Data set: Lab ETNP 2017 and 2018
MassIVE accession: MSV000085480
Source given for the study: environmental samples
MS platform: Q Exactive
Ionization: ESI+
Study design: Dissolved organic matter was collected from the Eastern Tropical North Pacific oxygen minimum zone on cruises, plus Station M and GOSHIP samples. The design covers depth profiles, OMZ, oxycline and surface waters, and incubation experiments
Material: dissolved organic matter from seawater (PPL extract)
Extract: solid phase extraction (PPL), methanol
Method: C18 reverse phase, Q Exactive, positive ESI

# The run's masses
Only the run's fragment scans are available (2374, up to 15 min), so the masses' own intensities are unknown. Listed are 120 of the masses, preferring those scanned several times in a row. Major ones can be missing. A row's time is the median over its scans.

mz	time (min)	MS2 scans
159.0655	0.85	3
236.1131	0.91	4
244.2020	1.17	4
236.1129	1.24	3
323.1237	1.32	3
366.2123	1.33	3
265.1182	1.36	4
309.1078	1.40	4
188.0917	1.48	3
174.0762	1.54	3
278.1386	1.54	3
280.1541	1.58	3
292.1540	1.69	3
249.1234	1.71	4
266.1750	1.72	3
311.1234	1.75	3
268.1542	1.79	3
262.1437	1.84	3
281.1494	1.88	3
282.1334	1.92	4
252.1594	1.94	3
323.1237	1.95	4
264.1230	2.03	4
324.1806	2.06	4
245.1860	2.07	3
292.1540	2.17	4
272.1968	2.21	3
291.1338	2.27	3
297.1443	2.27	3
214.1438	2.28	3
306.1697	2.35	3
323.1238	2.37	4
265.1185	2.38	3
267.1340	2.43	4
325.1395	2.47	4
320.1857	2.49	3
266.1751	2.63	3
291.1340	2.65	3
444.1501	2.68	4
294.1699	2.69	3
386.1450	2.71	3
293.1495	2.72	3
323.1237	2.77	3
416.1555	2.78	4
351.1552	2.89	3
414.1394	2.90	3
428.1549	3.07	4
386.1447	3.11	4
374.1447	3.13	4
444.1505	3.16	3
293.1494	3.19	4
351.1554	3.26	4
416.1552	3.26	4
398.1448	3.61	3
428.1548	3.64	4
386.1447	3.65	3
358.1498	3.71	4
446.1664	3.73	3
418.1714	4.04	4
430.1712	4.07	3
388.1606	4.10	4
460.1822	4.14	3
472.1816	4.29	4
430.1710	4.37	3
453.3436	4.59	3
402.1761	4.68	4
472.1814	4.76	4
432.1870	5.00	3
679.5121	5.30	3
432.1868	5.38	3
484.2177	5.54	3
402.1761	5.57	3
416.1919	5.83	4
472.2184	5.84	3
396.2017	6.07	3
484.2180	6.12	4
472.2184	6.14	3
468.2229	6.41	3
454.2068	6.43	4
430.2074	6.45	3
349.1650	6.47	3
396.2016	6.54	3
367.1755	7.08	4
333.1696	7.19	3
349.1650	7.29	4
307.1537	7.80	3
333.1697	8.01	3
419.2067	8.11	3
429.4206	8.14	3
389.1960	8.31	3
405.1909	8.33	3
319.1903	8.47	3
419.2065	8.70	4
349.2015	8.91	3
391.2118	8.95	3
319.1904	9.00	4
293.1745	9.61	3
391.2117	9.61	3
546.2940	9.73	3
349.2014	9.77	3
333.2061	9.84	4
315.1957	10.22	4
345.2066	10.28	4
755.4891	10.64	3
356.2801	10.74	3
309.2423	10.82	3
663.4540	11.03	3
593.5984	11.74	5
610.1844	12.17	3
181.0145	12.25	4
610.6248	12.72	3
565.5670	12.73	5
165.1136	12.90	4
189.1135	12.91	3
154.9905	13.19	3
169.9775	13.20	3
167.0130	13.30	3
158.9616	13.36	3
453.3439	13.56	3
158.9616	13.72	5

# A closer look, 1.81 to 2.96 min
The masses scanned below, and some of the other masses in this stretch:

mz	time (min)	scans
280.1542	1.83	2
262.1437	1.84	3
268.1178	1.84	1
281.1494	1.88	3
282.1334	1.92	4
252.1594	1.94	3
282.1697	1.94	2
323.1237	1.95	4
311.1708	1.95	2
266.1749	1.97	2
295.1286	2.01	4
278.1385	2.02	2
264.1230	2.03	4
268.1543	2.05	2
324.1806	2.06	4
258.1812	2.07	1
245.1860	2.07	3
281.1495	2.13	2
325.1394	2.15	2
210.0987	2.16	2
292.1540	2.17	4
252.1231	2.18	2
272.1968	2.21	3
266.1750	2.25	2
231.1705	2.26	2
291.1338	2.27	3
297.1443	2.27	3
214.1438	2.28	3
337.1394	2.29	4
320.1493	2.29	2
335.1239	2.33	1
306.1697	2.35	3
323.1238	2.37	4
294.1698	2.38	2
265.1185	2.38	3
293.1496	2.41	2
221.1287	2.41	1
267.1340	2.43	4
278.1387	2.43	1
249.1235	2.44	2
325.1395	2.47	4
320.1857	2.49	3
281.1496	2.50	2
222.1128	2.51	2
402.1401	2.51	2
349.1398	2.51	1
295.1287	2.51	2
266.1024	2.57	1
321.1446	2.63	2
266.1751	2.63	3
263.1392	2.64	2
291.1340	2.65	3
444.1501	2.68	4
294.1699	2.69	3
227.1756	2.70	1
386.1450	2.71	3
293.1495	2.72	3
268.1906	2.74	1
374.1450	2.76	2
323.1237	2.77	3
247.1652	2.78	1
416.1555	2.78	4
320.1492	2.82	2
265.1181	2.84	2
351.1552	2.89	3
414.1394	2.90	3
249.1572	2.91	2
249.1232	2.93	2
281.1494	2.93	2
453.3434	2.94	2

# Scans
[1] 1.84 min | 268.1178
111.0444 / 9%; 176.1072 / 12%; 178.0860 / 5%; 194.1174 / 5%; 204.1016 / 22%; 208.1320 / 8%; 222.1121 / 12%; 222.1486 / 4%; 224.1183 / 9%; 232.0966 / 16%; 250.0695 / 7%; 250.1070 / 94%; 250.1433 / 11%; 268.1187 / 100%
Ion C13H18NO5+, likely [M+H]+ of C13H17NO5; structure open. (p = 0.95).
Annotated peaks: 268.1187 C13H18NO5+ precursor; 250.1070 C13H16NO4+ loss of H2O; 232.0966 C13H14NO3+ loss of 2 H2O; 222.1121 C12H16NO3+ loss of CH2O2; 204.1016 C12H14NO2+ loss of CH2O2 + H2O; 194.1174 C11H16NO2+ loss of C2H2O3; 178.0860 C10H12NO2+ loss of C3H6O3; 176.1072 C11H14NO+ loss of C2H4O4; 111.0444 C6H7O2+ loss of C7H11NO3

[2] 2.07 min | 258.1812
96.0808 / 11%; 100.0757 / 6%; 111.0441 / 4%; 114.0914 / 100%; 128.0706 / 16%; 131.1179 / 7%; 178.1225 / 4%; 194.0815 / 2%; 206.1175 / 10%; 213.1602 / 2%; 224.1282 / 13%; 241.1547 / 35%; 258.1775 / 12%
Ion C12H24N3O3+, likely [M+H]+ of C12H23N3O3; structure open. (p = 0.97). Class: Fatty Acyls.
Structure candidates for C12H23N3O3 [M+H]+, most likely first: NC(=O)CCCCCNC(=O)CCCCC(N)=O (in silico): 18%; not listed: 82%
Annotated peaks: 241.1547 C12H21N2O3+ loss of NH3; 131.1179 C6H15N2O+ loss of C6H9NO2; 128.0706 C6H10NO2+ loss of C6H14N2O; 114.0914 C6H12NO+ loss of C6H12N2O2; 111.0441 C6H7O2+ loss of C6H17N3O; 100.0757 C5H10NO+ loss of C7H14N2O2; 96.0808 C6H10N+ loss of C6H14N2O3

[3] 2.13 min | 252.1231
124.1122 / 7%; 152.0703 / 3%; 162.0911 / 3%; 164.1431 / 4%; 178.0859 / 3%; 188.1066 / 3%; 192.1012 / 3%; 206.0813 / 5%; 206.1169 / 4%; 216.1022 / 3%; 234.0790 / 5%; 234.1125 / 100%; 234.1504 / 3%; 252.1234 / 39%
Ion C13H18NO4+, likely [M+H]+ of C13H17NO4; structure open. (p = 0.95).
Annotated peaks: 252.1234 C13H18NO4+ precursor; 234.1125 C13H16NO3+ loss of H2O; 206.0813 C11H12NO3+ loss of C2H6O; 124.1122 C8H14N+ loss of C5H4O4

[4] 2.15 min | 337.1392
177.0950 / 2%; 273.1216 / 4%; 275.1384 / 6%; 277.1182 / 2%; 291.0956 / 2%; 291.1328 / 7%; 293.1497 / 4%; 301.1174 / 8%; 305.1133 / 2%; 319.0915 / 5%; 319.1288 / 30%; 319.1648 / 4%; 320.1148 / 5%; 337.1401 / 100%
Tentative composition C16H21N2O6+. (p = 0.85).
Annotated peaks: 337.1401 C16H21N2O6+ precursor; 319.1288 C16H19N2O5+ loss of H2O; 305.1133 C15H17N2O5+ loss of CH4O; 301.1174 C16H17N2O4+ loss of 2 H2O; 293.1497 C15H21N2O4+ loss of CO2; 291.1328 C15H19N2O4+ loss of CH2O2; 277.1182 C14H17N2O4+ loss of C2H4O2; 275.1384 C15H19N2O3+ loss of CH2O3; 273.1216 C12H19NO6+•

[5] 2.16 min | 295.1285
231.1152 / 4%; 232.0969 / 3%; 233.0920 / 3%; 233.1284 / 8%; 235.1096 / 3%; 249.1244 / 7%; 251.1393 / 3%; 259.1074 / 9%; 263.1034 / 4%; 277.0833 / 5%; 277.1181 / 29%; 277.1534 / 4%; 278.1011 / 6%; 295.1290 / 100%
Composition C14H19N2O5+; not identified further. (p = 1.00).
Annotated peaks: 295.1290 C14H19N2O5+ precursor; 277.1181 C14H17N2O4+ loss of H2O; 263.1034 C13H15N2O4+ loss of CH4O; 259.1074 C14H15N2O3+ loss of 2 H2O; 251.1393 C13H19N2O3+ loss of CO2; 249.1244 C13H17N2O3+ loss of CH2O2; 233.1284 C13H17N2O2+ loss of CH2O3; 233.0920 C12H13N2O3+ loss of C2H6O2; 232.0969 C13H14NO3+ loss of CH5NO2

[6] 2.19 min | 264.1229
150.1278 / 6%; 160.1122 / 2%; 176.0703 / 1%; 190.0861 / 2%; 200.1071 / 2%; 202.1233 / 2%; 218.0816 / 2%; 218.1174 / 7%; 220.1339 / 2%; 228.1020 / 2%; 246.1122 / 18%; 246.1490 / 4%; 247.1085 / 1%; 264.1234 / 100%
Ion C14H18NO4+, likely [M+H]+ of C14H17NO4; structure open. (p = 0.71).
Annotated peaks: 264.1234 C14H18NO4+ precursor; 246.1122 C14H16NO3+ loss of H2O; 228.1020 C14H14NO2+ loss of 2 H2O; 220.1339 C13H18NO2+ loss of CO2; 218.1174 C13H16NO2+ loss of CH2O2; 218.0816 C12H12NO3+ loss of C2H6O; 202.1233 C13H16NO+ loss of CH2O3; 200.1071 C13H14NO+ loss of CH2O2 + H2O; 190.0861 C11H12NO2+ loss of C3H6O2; 176.0703 C10H10NO2+ loss of C4H8O2; 160.1122 C11H14N+ loss of C3H4O4; 150.1278 C10H16N+ loss of C4H2O4

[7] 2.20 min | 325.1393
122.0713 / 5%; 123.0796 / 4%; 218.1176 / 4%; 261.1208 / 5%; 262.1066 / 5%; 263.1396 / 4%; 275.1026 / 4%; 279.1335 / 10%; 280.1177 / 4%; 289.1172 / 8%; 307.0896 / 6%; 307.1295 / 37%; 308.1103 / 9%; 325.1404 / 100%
Composition C15H21N2O6+; not identified further. (p = 0.99).
Annotated peaks: 325.1404 C15H21N2O6+ precursor; 307.1295 C15H19N2O5+ loss of H2O; 289.1172 C15H17N2O4+ loss of 2 H2O; 280.1177 C14H18NO5+ loss of CH3NO; 279.1335 C14H19N2O4+ loss of CH2O2; 275.1026 C14H15N2O4+; 263.1396 C14H19N2O3+ loss of CH2O3; 262.1066 C14H16NO4+ loss of CH5NO2; 218.1176 C13H16NO2+ loss of C2H5NO4; 123.0796 C8H11O+

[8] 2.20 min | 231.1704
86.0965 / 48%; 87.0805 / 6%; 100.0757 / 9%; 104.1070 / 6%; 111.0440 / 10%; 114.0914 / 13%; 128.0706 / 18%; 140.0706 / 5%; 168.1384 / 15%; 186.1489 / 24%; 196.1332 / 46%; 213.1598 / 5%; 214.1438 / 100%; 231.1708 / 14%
Ion C11H23N2O3+, likely [M+H]+ of C11H22N2O3; structure open. (p = 0.73).
Structure candidates for C11H22N2O3 [M+H]+, most likely first: NC(=O)CCCCC(=O)NCCCCCO (in silico): 14%; not listed: 86%
Annotated peaks: 231.1708 C11H23N2O3+ precursor; 214.1438 C11H20NO3+ loss of NH3; 213.1598 C11H21N2O2+ loss of H2O; 196.1332 C11H18NO2+ loss of H2O + NH3; 186.1489 C10H20NO2+ loss of CH3NO; 168.1384 C10H18NO+ loss of CH5NO2; 128.0706 C6H10NO2+ loss of C5H13NO; 114.0914 C6H12NO+ loss of C5H11NO2; 111.0440 C6H7O2+; 104.1070 C5H14NO+ loss of C6H9NO2; 100.0757 C5H10NO+ loss of C6H13NO2; 87.0805 C5H11O+ loss of C6H12N2O2; 86.0965 C5H12N+ loss of C6H11NO3

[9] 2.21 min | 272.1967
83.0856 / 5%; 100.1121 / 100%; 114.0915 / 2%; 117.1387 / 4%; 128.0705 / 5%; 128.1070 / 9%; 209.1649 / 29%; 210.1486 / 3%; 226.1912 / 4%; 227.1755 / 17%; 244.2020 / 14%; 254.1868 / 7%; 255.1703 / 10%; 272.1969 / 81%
Ion C13H26N3O3+, likely [M+H]+ of C13H25N3O3; structure open. (p = 0.80).
Annotated peaks: 272.1969 C13H26N3O3+ precursor; 255.1703 C13H23N2O3+ loss of NH3; 254.1868 C13H24N3O2+ loss of H2O; 244.2020 C12H26N3O2+ loss of CO; 227.1755 C12H23N2O2+ loss of CH3NO; 209.1649 C12H21N2O+ loss of CH5NO2; 128.1070 C7H14NO+ loss of C6H12N2O2; 128.0705 C6H10NO2+ loss of C7H16N2O; 100.1121 C6H14N+ loss of C7H12N2O3; 83.0856 C6H11+ loss of C7H15N3O3

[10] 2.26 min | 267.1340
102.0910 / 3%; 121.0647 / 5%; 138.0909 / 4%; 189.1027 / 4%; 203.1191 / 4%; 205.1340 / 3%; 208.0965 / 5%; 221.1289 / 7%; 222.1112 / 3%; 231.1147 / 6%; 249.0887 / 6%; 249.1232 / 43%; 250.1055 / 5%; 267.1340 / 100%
Composition C13H19N2O4+; not identified further. (p = 0.95).
Annotated peaks: 267.1340 C13H19N2O4+ precursor; 249.1232 C13H17N2O3+ loss of H2O; 221.1289 C12H17N2O2+ loss of CH2O2; 208.0965 C11H14NO3+ loss of C2H5NO; 205.1340 C12H17N2O+ loss of CH2O3; 189.1027 C11H13N2O+ loss of C2H6O3; 138.0909 C8H12NO+ loss of C5H7NO3; 121.0647 C8H9O+ loss of C5H10N2O3; 102.0910 C5H12NO+ loss of C8H7NO3

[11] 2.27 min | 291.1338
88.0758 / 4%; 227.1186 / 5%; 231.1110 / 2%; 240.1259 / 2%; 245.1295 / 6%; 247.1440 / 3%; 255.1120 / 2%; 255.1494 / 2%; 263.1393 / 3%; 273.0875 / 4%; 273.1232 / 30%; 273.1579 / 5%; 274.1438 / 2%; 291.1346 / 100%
Composition C15H19N2O4+; not identified further. (p = 0.98).
Annotated peaks: 291.1346 C15H19N2O4+ precursor; 273.1232 C15H17N2O3+ loss of H2O; 263.1393 C14H19N2O3+ loss of CO; 255.1120 C15H15N2O2+ loss of 2 H2O; 247.1440 C14H19N2O2+ loss of CO2; 245.1295 C14H17N2O2+ loss of CH2O2; 227.1186 C14H15N2O+ loss of CH2O2 + H2O; 88.0758 C4H10NO+

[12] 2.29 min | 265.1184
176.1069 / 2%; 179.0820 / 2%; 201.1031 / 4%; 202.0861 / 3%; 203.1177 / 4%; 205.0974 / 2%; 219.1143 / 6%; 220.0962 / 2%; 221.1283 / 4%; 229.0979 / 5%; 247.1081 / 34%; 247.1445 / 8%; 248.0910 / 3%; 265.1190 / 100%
Composition C13H17N2O4+; not identified further. (p = 1.00).
Annotated peaks: 265.1190 C13H17N2O4+ precursor; 248.0910 C13H14NO4+ loss of NH3; 247.1081 C13H15N2O3+ loss of H2O; 229.0979 C13H13N2O2+ loss of 2 H2O; 221.1283 C12H17N2O2+ loss of CO2; 220.0962 C12H14NO3+ loss of CH3NO; 205.0974 C11H13N2O2+ loss of C2H4O2; 203.1177 C12H15N2O+ loss of CH2O3; 202.0861 C12H12NO2+ loss of CH5NO2; 201.1031 C12H13N2O+ loss of CH2O2 + H2O; 179.0820 C9H11N2O2+ loss of C4H6O2; 176.1069 C11H14NO+ loss of C2H3NO3

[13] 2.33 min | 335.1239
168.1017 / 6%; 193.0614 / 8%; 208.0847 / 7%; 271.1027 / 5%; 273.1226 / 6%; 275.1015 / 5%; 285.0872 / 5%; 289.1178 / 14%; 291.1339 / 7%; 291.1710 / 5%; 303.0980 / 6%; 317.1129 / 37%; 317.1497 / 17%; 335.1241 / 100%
Composition C16H19N2O6+; not identified further. (p = 0.99).
Annotated peaks: 335.1241 C16H19N2O6+ precursor; 317.1129 C16H17N2O5+ loss of H2O; 303.0980 C15H15N2O5+ loss of CH4O; 291.1339 C15H19N2O4+ loss of CO2; 289.1178 C15H17N2O4+ loss of CH2O2; 285.0872 C15H13N2O4+; 275.1015 C14H15N2O4+ loss of C2H4O2; 273.1226 C15H17N2O3+ loss of CH2O3; 208.0847 C10H12N2O3+•; 193.0614 C9H9N2O3+ loss of C7H10O3; 168.1017 C9H14NO2+ loss of C7H5NO4

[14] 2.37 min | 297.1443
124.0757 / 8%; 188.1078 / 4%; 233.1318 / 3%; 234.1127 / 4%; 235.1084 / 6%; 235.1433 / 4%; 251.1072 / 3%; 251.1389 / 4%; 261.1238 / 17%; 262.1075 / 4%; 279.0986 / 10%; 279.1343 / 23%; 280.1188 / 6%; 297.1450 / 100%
Composition C14H21N2O5+; not identified further. (p = 0.99).
Annotated peaks: 297.1450 C14H21N2O5+ precursor; 280.1188 C14H18NO5+ loss of NH3; 279.1343 C14H19N2O4+ loss of H2O; 262.1075 C14H16NO4+ loss of H2O + NH3; 261.1238 C14H17N2O3+ loss of 2 H2O; 251.1389 C13H19N2O3+ loss of CH2O2; 235.1433 C13H19N2O2+ loss of CH2O3; 235.1084 C12H15N2O3+ loss of C2H6O2; 234.1127 C13H16NO3+ loss of CH5NO2; 188.1078 C12H14NO+ loss of C2H7NO4; 124.0757 C7H10NO+ loss of C7H11NO4

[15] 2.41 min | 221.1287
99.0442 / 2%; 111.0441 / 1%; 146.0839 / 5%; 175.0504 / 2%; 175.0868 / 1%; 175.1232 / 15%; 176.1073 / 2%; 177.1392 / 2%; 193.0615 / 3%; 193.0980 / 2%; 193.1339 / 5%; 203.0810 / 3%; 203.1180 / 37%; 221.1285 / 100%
Composition C12H17N2O2+; not identified further. (p = 1.00).
Annotated peaks: 221.1285 C12H17N2O2+ precursor; 203.1180 C12H15N2O+ loss of H2O; 193.1339 C11H17N2O+ loss of CO; 193.0980 C10H13N2O2+ loss of C2H4; 177.1392 C11H17N2+ loss of CO2; 176.1073 C11H14NO+ loss of CH3NO; 175.1232 C11H15N2+ loss of CH2O2; 146.0839 C9H10N2+•; 99.0442 C5H7O2+ loss of C7H10N2

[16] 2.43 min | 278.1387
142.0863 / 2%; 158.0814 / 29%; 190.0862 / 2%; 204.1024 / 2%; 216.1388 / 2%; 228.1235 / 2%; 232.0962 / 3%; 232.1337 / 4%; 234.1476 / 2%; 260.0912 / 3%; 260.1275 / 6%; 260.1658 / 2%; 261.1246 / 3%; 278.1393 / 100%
Composition C15H20NO4+; not identified further. (p = 1.00).
Annotated peaks: 278.1393 C15H20NO4+ precursor; 260.1275 C15H18NO3+ loss of H2O; 232.1337 C14H18NO2+ loss of CH2O2; 232.0962 C13H14NO3+ loss of C2H6O; 228.1235 C11H18NO4+ loss of C4H2; 216.1388 C14H18NO+ loss of CH2O3; 204.1024 C12H14NO2+ loss of C3H6O2; 190.0862 C11H12NO2+ loss of C4H8O2; 158.0814 C7H12NO3+ loss of C8H8O; 142.0863 C7H12NO2+ loss of C8H8O2

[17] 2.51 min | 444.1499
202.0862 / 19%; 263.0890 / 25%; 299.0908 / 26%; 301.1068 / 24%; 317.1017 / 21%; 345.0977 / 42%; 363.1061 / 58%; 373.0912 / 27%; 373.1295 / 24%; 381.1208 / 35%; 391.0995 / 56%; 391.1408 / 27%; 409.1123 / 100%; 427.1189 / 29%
Ion C19H26NO11+, likely [M+NH4]+ of C19H22O11; structure open. (p = 0.97).
Annotated peaks: 409.1123 C19H21O10+ loss of H2O + NH3; 373.0912 C19H17O8+; 363.1061 C18H19O8+; 345.0977 C18H17O7+; 317.1017 C17H17O6+; 301.1068 C17H17O5+; 299.0908 C17H15O5+; 202.0862 C12H12NO2+

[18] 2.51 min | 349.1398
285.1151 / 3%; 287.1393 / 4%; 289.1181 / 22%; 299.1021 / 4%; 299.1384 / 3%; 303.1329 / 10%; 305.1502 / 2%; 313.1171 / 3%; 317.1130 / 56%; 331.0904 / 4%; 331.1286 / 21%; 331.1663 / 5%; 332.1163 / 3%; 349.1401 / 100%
Ion C17H21N2O6+, likely [M+H]+ of C17H20N2O6; structure open. (p = 0.86).
Annotated peaks: 349.1401 C17H21N2O6+ precursor; 331.1286 C17H19N2O5+ loss of H2O; 317.1130 C16H17N2O5+ loss of CH4O; 313.1171 C17H17N2O4+ loss of 2 H2O; 305.1502 C16H21N2O4+ loss of CO2; 303.1329 C16H19N2O4+ loss of CH2O2; 299.1021 C16H15N2O4+; 289.1181 C15H17N2O4+ loss of C2H4O2; 287.1393 C16H19N2O3+ loss of CH2O3

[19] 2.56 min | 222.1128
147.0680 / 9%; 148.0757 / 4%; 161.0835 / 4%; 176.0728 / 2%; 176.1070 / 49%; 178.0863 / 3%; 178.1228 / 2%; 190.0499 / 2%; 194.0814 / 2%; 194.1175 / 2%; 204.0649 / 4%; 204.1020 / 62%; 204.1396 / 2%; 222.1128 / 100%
Composition C12H16NO3+; not identified further. (p = 1.00).
Annotated peaks: 222.1128 C12H16NO3+ precursor; 204.1020 C12H14NO2+ loss of H2O; 178.0863 C10H12NO2+ loss of C2H4O; 176.1070 C11H14NO+ loss of CH2O2; 148.0757 C9H10NO+ loss of C3H6O2; 147.0680 C9H9NO+•

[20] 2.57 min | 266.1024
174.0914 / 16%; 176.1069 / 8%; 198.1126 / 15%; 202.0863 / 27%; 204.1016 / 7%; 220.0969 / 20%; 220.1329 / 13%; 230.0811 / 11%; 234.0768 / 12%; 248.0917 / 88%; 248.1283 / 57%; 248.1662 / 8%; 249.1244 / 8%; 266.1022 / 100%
Composition C13H16NO5+; not identified further. (p = 1.00).
Annotated peaks: 266.1022 C13H16NO5+ precursor; 248.0917 C13H14NO4+ loss of H2O; 234.0768 C12H12NO4+ loss of CH4O; 230.0811 C13H12NO3+ loss of 2 H2O; 220.0969 C12H14NO3+ loss of CH2O2; 204.1016 C12H14NO2+ loss of CH2O3; 202.0863 C12H12NO2+ loss of CH2O2 + H2O; 176.1069 C11H14NO+ loss of C2H2O4; 174.0914 C11H12NO+ loss of C2H4O4

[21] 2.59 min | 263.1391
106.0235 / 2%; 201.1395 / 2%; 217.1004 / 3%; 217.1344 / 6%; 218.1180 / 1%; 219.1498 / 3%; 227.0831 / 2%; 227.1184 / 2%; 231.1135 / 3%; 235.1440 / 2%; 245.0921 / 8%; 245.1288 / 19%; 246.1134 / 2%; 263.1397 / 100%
Composition C14H19N2O3+; not identified further. (p = 0.99).
Annotated peaks: 263.1397 C14H19N2O3+ precursor; 246.1134 C14H16NO3+ loss of NH3; 245.1288 C14H17N2O2+ loss of H2O; 235.1440 C13H19N2O2+ loss of CO; 231.1135 C13H15N2O2+ loss of CH4O; 227.1184 C14H15N2O+ loss of 2 H2O; 219.1498 C13H19N2O+ loss of CO2; 218.1180 C13H16NO2+ loss of CH3NO; 217.1344 C13H17N2O+ loss of CH2O2; 201.1395 C13H17N2+ loss of CH2O3

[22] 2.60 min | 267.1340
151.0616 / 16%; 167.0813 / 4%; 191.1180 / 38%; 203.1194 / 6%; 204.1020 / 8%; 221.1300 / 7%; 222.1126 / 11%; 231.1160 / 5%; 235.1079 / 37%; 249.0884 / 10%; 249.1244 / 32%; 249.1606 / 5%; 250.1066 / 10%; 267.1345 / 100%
Ion C13H19N2O4+, likely [M+H]+ of C13H18N2O4; structure open. (p = 0.85).
Annotated peaks: 267.1345 C13H19N2O4+ precursor; 250.1066 C13H16NO4+ loss of NH3; 249.1244 C13H17N2O3+ loss of H2O; 235.1079 C12H15N2O3+ loss of CH4O; 222.1126 C12H16NO3+ loss of CH3NO; 204.1020 C12H14NO2+ loss of CH5NO2; 191.1180 C11H15N2O+ loss of C2H4O3; 167.0813 C8H11N2O2+ loss of C5H8O2

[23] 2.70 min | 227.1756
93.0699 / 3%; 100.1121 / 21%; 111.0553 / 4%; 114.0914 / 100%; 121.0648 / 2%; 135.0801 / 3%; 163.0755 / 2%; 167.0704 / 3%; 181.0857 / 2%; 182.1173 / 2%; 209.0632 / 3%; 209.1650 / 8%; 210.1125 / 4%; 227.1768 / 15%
Composition C12H23N2O2+; not identified further. (p = 0.99).
Annotated peaks: 227.1768 C12H23N2O2+ precursor; 209.1650 C12H21N2O+ loss of H2O; 114.0914 C6H12NO+ loss of C6H11NO; 100.1121 C6H14N+ loss of C6H9NO2

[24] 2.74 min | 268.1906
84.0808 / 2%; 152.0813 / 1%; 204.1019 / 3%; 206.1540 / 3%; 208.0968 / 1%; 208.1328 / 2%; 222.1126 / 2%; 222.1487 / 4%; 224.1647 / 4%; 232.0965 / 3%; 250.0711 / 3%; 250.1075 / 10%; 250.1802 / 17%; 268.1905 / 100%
Composition C15H26NO3+; not identified further. (p = 0.97).
Annotated peaks: 268.1905 C15H26NO3+ precursor; 250.1802 C15H24NO2+ loss of H2O; 224.1647 C13H22NO2+ loss of C2H4O; 222.1487 C13H20NO2+ loss of C2H6O; 208.1328 C12H18NO2+ loss of C3H8O; 206.1540 C13H20NO+ loss of C2H6O2; 84.0808 C5H10N+ loss of C10H16O3

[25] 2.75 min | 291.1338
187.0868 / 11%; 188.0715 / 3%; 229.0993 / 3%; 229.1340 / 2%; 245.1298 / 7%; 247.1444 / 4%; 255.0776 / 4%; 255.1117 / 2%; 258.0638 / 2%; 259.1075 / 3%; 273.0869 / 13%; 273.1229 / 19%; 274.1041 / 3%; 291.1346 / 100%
Composition C15H19N2O4+; not identified further. (p = 0.99).
Annotated peaks: 291.1346 C15H19N2O4+ precursor; 273.1229 C15H17N2O3+ loss of H2O; 259.1075 C14H15N2O3+ loss of CH4O; 247.1444 C14H19N2O2+ loss of CO2; 229.1340 C14H17N2O+ loss of CH2O3; 188.0715 C11H10NO2+ loss of C4H9NO2; 187.0868 C11H11N2O+ loss of C4H8O3

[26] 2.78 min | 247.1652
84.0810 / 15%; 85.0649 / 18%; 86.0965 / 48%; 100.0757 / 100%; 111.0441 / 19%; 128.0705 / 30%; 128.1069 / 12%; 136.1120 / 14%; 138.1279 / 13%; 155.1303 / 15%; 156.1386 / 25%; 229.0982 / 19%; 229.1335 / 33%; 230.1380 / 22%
Composition C11H23N2O4+; not identified further. (p = 0.98).
Annotated peaks: 230.1380 C11H20NO4+ loss of NH3; 156.1386 C9H18NO+ loss of C2H5NO3; 138.1279 C9H16N+ loss of C2H7NO4; 136.1120 C9H14N+; 128.1069 C7H14NO+ loss of C4H9NO3; 128.0705 C6H10NO2+ loss of C5H13NO2; 111.0441 C6H7O2+; 100.0757 C5H10NO+ loss of C6H13NO3; 86.0965 C5H12N+ loss of C6H11NO4; 85.0649 C5H9O+ loss of C6H14N2O3; 84.0810 C5H10N+ loss of C6H13NO4

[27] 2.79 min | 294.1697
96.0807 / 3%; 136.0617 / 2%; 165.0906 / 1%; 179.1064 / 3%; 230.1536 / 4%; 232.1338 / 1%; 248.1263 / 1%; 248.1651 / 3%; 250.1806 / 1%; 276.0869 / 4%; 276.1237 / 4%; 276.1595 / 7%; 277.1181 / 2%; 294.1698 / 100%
Composition C16H24NO4+; not identified further. (p = 1.00).
Annotated peaks: 294.1698 C16H24NO4+ precursor; 276.1595 C16H22NO3+ loss of H2O; 250.1806 C15H24NO2+ loss of CO2; 248.1651 C15H22NO2+ loss of CH2O2; 232.1338 C14H18NO2+ loss of C2H6O2; 230.1536 C15H20NO+ loss of CH2O2 + H2O; 179.1064 C11H15O2+ loss of C5H9NO2; 165.0906 C10H13O2+ loss of C6H11NO2; 96.0807 C6H10N+ loss of C10H14O4

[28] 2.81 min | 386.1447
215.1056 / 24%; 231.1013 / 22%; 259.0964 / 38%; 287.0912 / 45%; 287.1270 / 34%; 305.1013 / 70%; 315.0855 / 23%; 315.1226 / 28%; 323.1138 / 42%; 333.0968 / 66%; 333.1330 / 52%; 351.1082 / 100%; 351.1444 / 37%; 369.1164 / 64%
Ion C17H24NO9+, likely [M+NH4]+ of C17H20O9; structure open. (p = 0.93).
Annotated peaks: 351.1082 C17H19O8+ loss of H2O + NH3; 333.0968 C17H17O7+ loss of 2 H2O + NH3; 323.1138 C16H19O7+ loss of CH5NO2; 315.0855 C17H15O6+; 305.1013 C16H17O6+; 287.0912 C16H15O5+; 259.0964 C15H15O4+; 231.1013 C14H15O3+ loss of C3H9NO6

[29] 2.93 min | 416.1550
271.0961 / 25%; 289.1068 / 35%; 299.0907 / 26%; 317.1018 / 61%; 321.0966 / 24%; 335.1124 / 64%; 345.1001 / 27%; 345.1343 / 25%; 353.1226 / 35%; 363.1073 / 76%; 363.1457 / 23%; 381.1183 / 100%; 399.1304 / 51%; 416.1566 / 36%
Ion C18H26NO10+, likely [M+NH4]+ of C18H22O10; structure open. (p = 0.97).
Annotated peaks: 416.1566 C18H26NO10+ precursor; 399.1304 C18H23O10+ loss of NH3; 381.1183 C18H21O9+ loss of H2O + NH3; 363.1073 C18H19O8+ loss of 2 H2O + NH3; 353.1226 C17H21O8+ loss of CH5NO2; 335.1124 C17H19O7+; 321.0966 C16H17O7+; 317.1018 C17H17O6+; 299.0907 C17H15O5+; 289.1068 C16H17O5+; 271.0961 C16H15O4+

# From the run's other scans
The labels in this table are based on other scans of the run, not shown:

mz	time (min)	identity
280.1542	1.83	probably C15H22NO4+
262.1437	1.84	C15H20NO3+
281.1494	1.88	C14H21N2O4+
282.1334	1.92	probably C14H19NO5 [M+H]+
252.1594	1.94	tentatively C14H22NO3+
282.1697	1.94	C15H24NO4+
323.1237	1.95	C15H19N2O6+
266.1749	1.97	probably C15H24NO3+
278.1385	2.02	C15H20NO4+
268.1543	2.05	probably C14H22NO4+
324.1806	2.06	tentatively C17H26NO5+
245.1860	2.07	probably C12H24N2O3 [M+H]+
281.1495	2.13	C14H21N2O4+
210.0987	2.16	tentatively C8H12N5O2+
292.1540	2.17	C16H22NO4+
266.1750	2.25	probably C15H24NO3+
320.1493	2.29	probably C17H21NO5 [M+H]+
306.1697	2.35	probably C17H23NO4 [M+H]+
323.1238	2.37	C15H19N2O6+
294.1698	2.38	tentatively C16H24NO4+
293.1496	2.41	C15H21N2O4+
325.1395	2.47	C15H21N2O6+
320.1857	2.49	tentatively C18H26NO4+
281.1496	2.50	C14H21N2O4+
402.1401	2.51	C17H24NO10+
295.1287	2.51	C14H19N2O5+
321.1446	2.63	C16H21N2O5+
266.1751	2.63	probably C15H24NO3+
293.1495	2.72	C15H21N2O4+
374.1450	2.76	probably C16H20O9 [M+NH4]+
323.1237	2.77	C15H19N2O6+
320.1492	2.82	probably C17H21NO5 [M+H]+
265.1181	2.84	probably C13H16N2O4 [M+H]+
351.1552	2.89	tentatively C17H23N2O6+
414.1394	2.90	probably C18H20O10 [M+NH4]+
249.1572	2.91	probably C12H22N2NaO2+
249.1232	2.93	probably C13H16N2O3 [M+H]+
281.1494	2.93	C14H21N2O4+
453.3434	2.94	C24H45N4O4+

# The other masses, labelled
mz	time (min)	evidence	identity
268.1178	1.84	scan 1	probably C13H17NO5 [M+H]+
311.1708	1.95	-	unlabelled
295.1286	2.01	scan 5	C14H19N2O5+
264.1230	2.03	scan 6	probably C14H17NO4 [M+H]+
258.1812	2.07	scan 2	probably C12H23N3O3 [M+H]+
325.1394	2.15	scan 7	C15H21N2O6+
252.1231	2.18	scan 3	probably C13H17NO4 [M+H]+
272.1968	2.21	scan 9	probably C13H25N3O3 [M+H]+
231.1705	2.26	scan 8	probably C11H22N2O3 [M+H]+
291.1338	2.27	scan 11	C15H19N2O4+
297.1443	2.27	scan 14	C14H21N2O5+
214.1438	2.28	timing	probably [M+H-NH3]+ of the molecule that gives 231.1705 (C11H22N2O3)
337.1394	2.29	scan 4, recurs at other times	tentatively C16H21N2O6+ (perhaps background, or a peak's tail)
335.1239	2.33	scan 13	C16H19N2O6+
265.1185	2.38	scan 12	C13H17N2O4+
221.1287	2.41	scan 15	C12H17N2O2+
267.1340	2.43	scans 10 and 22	probably C13H18N2O4 [M+H]+
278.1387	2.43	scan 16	C15H20NO4+
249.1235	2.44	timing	probably [M+H-H2O]+ of the molecule that gives 267.1340 (C13H18N2O4)
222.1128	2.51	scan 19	C12H16NO3+
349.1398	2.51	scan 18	probably C17H20N2O6 [M+H]+
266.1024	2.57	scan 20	C13H16NO5+
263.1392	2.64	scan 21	C14H19N2O3+
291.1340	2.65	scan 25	C15H19N2O4+
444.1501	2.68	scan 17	probably C19H22O11 [M+NH4]+
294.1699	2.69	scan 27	C16H24NO4+
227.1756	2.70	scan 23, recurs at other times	C12H23N2O2+ (perhaps background, or a peak's tail)
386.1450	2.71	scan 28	probably C17H20O9 [M+NH4]+
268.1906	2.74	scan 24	C15H26NO3+
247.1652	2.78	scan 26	C11H23N2O4+
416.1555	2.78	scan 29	probably C18H22O10 [M+NH4]+

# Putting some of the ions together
- At 2.26 min, 2 masses probably come from one molecule, C11H22N2O3: 231.1705 [M+H]+ and 214.1438 [M+H-NH3]+.
- At 2.43 min, 2 masses probably come from one molecule, C13H18N2O4: 267.1340 [M+H]+ and 249.1235 [M+H-H2O]+.